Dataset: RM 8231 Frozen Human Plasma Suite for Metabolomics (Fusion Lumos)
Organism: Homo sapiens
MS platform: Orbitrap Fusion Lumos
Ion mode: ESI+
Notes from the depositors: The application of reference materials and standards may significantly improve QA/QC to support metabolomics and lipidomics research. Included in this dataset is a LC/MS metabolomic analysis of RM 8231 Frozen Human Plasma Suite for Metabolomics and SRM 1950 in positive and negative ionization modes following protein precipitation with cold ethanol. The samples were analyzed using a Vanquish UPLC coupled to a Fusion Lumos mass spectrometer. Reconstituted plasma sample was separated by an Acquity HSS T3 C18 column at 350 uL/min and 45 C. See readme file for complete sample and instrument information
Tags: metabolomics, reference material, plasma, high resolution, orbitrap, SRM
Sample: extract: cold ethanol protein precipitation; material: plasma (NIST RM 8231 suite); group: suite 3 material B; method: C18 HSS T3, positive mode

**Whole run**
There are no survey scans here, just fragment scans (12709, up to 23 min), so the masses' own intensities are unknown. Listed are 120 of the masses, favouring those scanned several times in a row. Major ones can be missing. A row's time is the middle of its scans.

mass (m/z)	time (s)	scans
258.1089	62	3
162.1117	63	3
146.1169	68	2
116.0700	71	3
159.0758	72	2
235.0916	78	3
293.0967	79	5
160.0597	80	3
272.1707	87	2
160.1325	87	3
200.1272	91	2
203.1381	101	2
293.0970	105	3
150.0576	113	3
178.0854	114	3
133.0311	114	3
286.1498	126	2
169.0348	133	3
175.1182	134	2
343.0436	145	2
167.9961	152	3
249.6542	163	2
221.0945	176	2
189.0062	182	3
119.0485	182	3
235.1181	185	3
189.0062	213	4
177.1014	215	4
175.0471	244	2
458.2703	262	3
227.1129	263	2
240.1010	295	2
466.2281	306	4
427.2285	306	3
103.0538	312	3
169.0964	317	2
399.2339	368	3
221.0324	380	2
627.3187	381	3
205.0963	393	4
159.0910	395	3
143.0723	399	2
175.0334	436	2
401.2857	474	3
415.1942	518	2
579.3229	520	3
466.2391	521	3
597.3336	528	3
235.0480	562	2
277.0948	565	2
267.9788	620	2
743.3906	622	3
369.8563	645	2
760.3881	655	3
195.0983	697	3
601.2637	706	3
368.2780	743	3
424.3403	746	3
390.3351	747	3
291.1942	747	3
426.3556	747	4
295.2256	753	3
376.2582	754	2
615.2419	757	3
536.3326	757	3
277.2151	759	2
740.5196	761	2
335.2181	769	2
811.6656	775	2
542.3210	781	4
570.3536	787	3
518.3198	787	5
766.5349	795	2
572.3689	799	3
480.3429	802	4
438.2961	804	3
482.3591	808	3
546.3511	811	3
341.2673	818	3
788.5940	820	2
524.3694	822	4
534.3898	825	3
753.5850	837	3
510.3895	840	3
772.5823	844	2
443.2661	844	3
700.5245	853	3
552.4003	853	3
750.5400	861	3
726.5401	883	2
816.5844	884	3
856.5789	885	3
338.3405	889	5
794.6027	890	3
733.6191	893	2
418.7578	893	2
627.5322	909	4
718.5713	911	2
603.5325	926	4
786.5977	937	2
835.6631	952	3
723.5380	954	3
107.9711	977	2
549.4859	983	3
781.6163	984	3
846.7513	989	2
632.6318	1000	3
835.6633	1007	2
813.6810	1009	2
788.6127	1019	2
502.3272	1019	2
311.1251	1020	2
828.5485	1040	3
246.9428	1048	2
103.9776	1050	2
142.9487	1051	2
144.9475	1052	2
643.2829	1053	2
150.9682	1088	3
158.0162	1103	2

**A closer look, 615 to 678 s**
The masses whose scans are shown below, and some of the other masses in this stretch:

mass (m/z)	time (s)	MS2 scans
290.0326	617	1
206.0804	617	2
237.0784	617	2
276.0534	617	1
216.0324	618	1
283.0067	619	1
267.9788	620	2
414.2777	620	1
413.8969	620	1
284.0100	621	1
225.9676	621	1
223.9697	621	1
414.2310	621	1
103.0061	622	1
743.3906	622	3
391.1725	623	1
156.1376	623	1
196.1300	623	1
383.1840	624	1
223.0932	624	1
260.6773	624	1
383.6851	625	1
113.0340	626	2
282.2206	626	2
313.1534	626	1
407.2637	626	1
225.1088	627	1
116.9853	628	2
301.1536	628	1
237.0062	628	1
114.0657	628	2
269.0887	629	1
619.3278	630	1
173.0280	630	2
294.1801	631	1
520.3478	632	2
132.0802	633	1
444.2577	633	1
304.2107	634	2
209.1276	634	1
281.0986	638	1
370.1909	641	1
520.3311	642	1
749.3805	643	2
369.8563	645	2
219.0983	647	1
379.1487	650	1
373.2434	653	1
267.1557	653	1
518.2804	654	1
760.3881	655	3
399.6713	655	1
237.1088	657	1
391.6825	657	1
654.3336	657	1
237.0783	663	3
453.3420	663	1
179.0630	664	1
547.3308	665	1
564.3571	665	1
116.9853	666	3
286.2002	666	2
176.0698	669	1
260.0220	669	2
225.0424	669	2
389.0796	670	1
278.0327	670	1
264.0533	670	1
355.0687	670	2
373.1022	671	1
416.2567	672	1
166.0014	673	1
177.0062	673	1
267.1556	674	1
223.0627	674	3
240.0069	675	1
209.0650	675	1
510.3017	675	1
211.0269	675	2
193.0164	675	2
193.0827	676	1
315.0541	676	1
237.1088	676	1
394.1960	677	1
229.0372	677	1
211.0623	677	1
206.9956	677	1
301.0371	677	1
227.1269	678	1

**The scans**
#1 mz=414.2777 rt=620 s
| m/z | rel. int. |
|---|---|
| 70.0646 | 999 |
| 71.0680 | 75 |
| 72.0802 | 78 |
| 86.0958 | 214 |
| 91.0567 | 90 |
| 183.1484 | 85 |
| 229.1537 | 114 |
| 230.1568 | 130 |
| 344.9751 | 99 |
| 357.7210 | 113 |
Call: Likely formula C20H36N4O5 ([M+H]+, ion C20H37N4O5+). Likely class: Polypeptides. The selected precursor is its M+1 isotope peak.

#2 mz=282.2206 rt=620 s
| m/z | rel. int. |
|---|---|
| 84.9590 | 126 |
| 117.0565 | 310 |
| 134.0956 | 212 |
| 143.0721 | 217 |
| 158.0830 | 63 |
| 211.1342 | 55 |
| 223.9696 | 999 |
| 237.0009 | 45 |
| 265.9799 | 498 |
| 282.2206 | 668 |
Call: The ion is C20H28N+. A better scan would help confirm this. Some main peaks are unassigned, so the spectrum may be mixed.

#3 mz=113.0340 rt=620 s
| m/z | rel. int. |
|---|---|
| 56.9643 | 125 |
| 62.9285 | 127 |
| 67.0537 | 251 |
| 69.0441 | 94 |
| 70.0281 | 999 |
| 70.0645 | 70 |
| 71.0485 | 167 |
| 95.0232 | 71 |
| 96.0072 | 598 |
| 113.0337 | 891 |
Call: [M+H]+ of C4H4N2O2; best candidate, uncertain: Uracil, O=c1cc[nH]c(=O)[nH]1. Likely class: Diazines.
Peak assignments:
- 69.0441 C3H5N2+ loss of CO2
- 70.0281 C3H4NO+ loss of HNCO
- 95.0232 C4H3N2O+ loss of H2O
- 96.0072 C4H2NO2+ loss of NH3
- 113.0337 precursor
Candidates for C4H4N2O2 [M+H]+, with the chance of each:
- Uracil, O=c1cc[nH]c(=O)[nH]1 0.60
- other 0.40

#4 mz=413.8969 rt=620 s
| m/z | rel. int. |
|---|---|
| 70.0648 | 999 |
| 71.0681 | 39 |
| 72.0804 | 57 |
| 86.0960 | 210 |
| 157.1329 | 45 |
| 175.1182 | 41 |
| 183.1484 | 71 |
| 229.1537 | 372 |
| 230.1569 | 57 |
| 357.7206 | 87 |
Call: By mass alone: 86.0960 C5H12N+, 72.0804 C4H10N+, 70.0648 C4H8N+. Possible markers: 86.0960 (leucine or isoleucine immonium), 70.0648 (proline immonium).

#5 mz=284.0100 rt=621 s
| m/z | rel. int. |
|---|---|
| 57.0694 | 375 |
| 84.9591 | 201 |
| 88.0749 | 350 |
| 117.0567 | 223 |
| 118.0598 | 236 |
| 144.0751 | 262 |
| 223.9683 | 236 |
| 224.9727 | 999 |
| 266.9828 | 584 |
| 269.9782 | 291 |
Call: The ion is C11H12BrN2O2+. The selected precursor is its M+1 isotope peak.

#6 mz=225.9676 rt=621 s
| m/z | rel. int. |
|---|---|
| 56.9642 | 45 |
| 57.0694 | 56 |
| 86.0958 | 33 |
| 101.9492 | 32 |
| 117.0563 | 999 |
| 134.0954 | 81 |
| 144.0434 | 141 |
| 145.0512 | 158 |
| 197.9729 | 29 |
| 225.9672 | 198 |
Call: No confident match or formula.

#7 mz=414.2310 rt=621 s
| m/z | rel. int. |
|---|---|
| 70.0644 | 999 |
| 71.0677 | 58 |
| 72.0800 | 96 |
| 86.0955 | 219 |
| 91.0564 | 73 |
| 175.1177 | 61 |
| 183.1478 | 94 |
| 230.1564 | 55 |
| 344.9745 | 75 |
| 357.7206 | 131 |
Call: By mass alone: 86.0955 C5H12N+, 72.0800 C4H10N+, 70.0644 C4H8N+. Possible markers: 86.0955 (leucine or isoleucine immonium), 70.0644 (proline immonium).

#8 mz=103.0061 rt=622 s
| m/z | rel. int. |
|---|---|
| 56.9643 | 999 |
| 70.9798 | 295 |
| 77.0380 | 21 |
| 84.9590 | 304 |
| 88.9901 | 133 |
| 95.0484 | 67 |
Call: Reads as inorganic or metal-containing ion.

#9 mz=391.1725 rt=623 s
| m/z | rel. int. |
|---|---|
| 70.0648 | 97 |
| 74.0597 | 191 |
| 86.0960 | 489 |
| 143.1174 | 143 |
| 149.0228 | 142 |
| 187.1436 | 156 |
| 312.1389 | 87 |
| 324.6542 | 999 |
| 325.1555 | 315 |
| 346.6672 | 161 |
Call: Tentative composition C20H24N4NaO3+. This ion alone may not settle the call.

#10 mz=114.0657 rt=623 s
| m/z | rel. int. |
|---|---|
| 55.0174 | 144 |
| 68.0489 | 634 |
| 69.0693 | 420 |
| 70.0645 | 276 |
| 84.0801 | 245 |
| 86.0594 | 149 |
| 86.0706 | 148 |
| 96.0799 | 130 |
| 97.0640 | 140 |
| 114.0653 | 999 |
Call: Likely formula C4H7N3O ([M+H]+, ion C4H8N3O+).

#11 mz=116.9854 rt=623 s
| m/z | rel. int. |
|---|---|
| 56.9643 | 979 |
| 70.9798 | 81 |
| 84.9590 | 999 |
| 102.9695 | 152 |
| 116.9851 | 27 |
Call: Reads as inorganic or metal-containing ion.

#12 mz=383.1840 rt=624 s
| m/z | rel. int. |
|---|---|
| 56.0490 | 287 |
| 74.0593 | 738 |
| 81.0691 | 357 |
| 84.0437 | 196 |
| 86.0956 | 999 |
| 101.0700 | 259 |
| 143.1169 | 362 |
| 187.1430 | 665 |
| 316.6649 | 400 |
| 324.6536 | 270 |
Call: By mass alone: 143.1169 C7H15N2O+, 101.0700 C4H9N2O+, 86.0956 C5H12N+, 84.0437 C4H6NO+, 81.0691 C6H9+, 74.0593 C3H8NO+, 56.0490 C3H6N+. Possible markers: 86.0956 (leucine or isoleucine immonium), 84.0437 (glutamate or glutamine fragment).

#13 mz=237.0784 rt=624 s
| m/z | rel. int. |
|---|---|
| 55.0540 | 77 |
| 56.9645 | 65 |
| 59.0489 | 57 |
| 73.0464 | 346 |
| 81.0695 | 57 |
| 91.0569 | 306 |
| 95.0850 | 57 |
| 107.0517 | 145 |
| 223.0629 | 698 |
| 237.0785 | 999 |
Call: Reads as siloxane background ion.

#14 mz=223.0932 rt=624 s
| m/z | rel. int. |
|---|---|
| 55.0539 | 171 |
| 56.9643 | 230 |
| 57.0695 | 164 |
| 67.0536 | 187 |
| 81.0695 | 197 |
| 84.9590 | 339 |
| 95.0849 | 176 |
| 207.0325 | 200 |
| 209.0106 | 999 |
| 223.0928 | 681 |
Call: Likely formula C10H16O4 ([M+Na]+, ion C10H16NaO4+).

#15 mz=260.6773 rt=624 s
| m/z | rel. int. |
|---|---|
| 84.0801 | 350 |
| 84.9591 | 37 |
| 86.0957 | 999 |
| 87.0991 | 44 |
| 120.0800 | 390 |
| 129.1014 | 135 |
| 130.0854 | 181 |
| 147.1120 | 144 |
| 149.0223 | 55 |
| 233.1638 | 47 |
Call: No annotation.

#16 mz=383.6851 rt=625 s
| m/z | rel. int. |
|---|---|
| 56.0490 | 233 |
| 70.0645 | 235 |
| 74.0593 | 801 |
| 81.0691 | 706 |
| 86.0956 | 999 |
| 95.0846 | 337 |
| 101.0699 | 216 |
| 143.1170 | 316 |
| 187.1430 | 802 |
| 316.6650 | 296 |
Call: By mass alone: 143.1170 C7H15N2O+, 101.0699 C4H9N2O+, 95.0846 C7H11+, 86.0956 C5H12N+, 81.0691 C6H9+, 74.0593 C3H8NO+, 70.0645 C4H8N+, 56.0490 C3H6N+. Possible markers: 86.0956 (leucine or isoleucine immonium), 70.0645 (proline immonium).

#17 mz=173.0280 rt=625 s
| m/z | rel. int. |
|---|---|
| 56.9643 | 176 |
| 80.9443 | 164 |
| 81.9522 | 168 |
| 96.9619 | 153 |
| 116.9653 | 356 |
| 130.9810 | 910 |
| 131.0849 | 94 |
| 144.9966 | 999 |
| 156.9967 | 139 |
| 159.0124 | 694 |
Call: Reads as inorganic or metal-containing ion. A better scan would help confirm this.

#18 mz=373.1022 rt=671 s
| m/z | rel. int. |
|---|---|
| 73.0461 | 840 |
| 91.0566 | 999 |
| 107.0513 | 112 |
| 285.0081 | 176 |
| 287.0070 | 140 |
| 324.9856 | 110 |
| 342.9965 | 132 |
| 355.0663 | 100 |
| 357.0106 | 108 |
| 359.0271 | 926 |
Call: Reads as siloxane background ion.

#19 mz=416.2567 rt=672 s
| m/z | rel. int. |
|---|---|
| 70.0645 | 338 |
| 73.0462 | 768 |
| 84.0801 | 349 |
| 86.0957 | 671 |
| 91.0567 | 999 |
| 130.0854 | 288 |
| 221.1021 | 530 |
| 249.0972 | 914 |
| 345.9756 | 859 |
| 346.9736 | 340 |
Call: By mass alone: 130.0854 C6H12NO2+, 86.0957 C5H12N+, 84.0801 C5H10N+, 70.0645 C4H8N+. Possible markers: 86.0957 (leucine or isoleucine immonium), 84.0801 (lysine or pipecolate immonium), 70.0645 (proline immonium).

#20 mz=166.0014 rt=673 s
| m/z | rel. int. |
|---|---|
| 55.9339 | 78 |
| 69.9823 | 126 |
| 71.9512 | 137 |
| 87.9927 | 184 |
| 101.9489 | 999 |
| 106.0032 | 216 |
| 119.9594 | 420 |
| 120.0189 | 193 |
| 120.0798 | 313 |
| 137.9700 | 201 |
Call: Reads as inorganic or metal-containing ion. A better scan would help confirm this.

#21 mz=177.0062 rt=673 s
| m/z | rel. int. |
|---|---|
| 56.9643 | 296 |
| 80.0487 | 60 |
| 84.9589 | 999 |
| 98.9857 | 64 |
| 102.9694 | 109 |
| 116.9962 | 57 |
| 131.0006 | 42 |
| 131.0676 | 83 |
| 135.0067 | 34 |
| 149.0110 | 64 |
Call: Likely calcium adduct ion: CaC4H9O5+.

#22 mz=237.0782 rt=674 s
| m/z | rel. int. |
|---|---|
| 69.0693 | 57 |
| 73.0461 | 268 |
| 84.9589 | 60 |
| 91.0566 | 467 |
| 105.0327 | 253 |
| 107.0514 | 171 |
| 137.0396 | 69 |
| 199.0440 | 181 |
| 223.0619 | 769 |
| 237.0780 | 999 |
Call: Reads as siloxane background ion.

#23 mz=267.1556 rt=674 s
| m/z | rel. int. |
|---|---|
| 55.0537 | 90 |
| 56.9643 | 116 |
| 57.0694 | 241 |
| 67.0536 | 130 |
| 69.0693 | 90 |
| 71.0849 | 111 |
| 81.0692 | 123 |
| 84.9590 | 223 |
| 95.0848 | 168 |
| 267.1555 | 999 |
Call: By mass alone: 95.0848 C7H11+, 81.0692 C6H9+, 71.0849 C5H11+, 69.0693 C5H9+, 67.0536 C5H7+, 57.0694 C4H9+, 55.0537 C4H7+.

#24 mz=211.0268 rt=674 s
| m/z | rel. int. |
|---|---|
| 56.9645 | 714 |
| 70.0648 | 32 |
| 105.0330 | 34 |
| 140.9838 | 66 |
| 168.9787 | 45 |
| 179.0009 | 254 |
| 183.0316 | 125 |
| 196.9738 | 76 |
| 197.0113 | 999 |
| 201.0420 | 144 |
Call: Likely calcium adduct ion: CaC8H11O4+.

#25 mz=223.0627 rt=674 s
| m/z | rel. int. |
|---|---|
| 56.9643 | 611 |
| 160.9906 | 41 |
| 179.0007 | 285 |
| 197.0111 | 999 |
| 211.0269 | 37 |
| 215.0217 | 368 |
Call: Likely calcium adduct ion: CaC10H15O3+.

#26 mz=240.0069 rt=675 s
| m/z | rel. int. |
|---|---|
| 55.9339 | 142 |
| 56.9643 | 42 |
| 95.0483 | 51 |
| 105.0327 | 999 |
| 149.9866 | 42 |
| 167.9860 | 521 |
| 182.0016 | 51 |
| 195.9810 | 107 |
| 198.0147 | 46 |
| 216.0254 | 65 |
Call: Ranked ion formulas (unconfirmed): C8H6N3O4S+, score 0.13.

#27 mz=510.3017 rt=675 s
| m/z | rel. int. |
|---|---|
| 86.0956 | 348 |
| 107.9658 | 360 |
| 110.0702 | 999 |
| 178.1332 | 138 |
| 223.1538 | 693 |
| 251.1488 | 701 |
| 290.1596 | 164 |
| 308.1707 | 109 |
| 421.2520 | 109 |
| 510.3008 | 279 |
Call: Likely formula C23H39N7O6 ([M+H]+, ion C23H40N7O6+).
Peak assignments:
- 86.0956 C5H12N+
- 110.0702 C5H8N3+
- 178.1332 C10H16N3+
- 223.1538 C11H19N4O+
- 251.1488 C12H19N4O2+
- 290.1596 C14H20N5O2+
- 308.1707 C16H24N2O4+•
- 421.2520 C20H33N6O4+ loss of C3H7NO2
- 510.3008 precursor
Candidates for C23H39N7O6 [M+H]+, with the chance of each:
- CC(C)CC(NC(=O)CNC(=O)C(CC(C)C)NC(=O)C(N)Cc1cnc[nH]1)C(=O)NC(C)C(=O)O 0.10
- other 0.90

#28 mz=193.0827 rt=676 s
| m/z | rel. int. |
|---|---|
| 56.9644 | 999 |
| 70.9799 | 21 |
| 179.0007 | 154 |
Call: Tentative composition C9H14NaO3+. This ion alone may not settle the call. Some main peaks are unassigned, so the spectrum may be mixed.

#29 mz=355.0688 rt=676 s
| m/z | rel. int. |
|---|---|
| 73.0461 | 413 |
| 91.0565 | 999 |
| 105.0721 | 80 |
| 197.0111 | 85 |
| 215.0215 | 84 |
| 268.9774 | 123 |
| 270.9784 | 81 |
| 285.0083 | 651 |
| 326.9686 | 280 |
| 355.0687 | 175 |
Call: Reads as metal adduct ion.

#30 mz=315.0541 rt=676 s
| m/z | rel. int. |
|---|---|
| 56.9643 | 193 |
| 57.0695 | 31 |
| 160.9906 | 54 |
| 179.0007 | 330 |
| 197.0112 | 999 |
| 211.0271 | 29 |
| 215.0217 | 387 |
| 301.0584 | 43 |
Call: Reads as metal adduct ion.

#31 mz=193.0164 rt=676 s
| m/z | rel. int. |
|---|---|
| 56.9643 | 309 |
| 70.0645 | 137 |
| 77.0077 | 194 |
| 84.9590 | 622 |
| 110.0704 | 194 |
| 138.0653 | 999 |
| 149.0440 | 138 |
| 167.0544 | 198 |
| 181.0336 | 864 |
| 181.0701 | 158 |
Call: Likely calcium adduct ion: CaC8H9O3+. A better scan would help confirm this.

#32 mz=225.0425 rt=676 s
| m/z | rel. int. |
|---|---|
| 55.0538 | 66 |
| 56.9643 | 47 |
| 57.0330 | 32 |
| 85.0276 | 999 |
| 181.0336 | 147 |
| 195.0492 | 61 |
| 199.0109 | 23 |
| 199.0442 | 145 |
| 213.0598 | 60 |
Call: Likely calcium adduct ion: CaC9H13O4+. A better scan would help confirm this.

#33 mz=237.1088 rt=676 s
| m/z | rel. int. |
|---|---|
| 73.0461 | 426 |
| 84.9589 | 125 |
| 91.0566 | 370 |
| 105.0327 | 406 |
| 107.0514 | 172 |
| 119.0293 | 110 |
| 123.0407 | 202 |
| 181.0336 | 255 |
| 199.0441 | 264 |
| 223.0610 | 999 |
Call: Reads as siloxane background ion.

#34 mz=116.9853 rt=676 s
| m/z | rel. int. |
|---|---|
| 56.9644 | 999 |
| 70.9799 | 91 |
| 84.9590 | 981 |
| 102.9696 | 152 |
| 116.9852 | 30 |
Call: Reads as inorganic or metal-containing ion.

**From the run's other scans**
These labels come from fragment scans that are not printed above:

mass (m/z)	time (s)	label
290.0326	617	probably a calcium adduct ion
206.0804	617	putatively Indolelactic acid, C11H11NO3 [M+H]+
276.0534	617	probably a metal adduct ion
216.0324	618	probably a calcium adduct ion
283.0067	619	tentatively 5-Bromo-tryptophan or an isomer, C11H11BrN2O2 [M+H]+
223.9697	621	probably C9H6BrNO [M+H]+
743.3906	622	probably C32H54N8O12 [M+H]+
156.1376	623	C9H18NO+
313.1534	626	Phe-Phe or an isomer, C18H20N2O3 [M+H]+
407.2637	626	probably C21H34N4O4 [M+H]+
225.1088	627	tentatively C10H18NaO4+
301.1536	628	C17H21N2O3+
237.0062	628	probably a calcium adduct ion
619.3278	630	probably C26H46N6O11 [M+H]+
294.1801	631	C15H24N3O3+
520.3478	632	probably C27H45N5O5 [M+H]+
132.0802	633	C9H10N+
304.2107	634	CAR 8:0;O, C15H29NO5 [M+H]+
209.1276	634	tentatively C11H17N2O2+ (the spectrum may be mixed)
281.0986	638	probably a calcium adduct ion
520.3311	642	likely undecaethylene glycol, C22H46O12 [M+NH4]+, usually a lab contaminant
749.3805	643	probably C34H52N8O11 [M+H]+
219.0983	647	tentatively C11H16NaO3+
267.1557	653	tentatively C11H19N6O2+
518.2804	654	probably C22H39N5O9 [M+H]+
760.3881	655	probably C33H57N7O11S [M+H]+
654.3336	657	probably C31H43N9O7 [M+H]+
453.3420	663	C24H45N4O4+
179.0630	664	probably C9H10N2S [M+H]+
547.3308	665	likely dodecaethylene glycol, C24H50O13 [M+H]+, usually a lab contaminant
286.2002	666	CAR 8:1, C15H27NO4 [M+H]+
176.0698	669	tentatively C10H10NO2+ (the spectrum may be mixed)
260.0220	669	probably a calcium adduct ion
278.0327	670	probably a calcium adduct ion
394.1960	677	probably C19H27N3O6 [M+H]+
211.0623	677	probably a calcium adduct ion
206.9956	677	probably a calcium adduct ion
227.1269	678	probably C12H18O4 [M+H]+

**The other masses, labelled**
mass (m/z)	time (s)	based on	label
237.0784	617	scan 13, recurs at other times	probably a siloxane background ion (perhaps background, or a peak's tail)
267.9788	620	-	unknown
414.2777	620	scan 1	perhaps an isotope peak of C20H37N4O5+
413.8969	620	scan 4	unknown
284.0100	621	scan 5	perhaps an isotope peak of C11H12BrN2O2+
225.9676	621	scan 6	unknown
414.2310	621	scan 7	unknown
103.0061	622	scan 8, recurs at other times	probably an inorganic or metal-containing ion (perhaps background, or a peak's tail)
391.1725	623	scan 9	tentatively C20H24N4NaO3+
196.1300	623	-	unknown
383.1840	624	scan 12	unknown
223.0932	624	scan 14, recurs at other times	probably C10H16O4 [M+Na]+ (perhaps background, or a peak's tail)
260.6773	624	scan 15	unknown
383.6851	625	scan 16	unknown
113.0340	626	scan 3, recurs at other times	tentatively Uracil, C4H4N2O2 [M+H]+ (perhaps background, or a peak's tail)
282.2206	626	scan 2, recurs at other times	probably C20H28N+ (the spectrum may be mixed) (perhaps background, or a peak's tail)
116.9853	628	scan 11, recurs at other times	probably an inorganic or metal-containing ion (perhaps background, or a peak's tail)
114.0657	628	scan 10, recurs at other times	probably C4H7N3O [M+H]+ (perhaps background, or a peak's tail)
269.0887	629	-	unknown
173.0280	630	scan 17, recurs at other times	probably an inorganic or metal-containing ion (perhaps background, or a peak's tail)
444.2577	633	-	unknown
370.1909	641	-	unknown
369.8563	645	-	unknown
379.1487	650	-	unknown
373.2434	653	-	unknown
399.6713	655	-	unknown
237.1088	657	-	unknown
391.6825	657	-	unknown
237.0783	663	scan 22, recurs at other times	probably a siloxane background ion (perhaps background, or a peak's tail)
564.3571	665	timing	probably [M+NH4]+ of the molecule that gives 547.3308 (likely dodecaethylene glycol), usually a lab contaminant
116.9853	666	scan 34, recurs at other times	probably an inorganic or metal-containing ion (perhaps background, or a peak's tail)
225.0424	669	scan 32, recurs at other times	probably a calcium adduct ion (perhaps background, or a peak's tail)
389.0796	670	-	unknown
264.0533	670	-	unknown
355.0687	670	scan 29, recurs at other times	probably a metal adduct ion (perhaps background, or a peak's tail)
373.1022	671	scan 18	probably a siloxane background ion
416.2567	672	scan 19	unknown
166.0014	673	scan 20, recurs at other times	probably an inorganic or metal-containing ion (perhaps background, or a peak's tail)
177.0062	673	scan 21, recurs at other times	probably a calcium adduct ion (perhaps background, or a peak's tail)
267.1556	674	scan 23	unknown
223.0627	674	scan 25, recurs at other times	probably a calcium adduct ion (perhaps background, or a peak's tail)
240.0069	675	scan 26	unknown
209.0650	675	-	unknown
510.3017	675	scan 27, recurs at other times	probably C23H39N7O6 [M+H]+ (perhaps background, or a peak's tail)
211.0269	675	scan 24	probably a calcium adduct ion
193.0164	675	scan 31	probably a calcium adduct ion
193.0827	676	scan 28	tentatively C9H14NaO3+ (the spectrum may be mixed)
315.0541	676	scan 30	probably a metal adduct ion
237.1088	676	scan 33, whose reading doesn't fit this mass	unknown
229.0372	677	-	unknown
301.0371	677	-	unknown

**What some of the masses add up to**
- At 665 s, 2 masses probably come from one molecule, likely dodecaethylene glycol (C24H50O13), usually a lab contaminant: 547.3308 [M+H]+ and 564.3571 [M+NH4]+.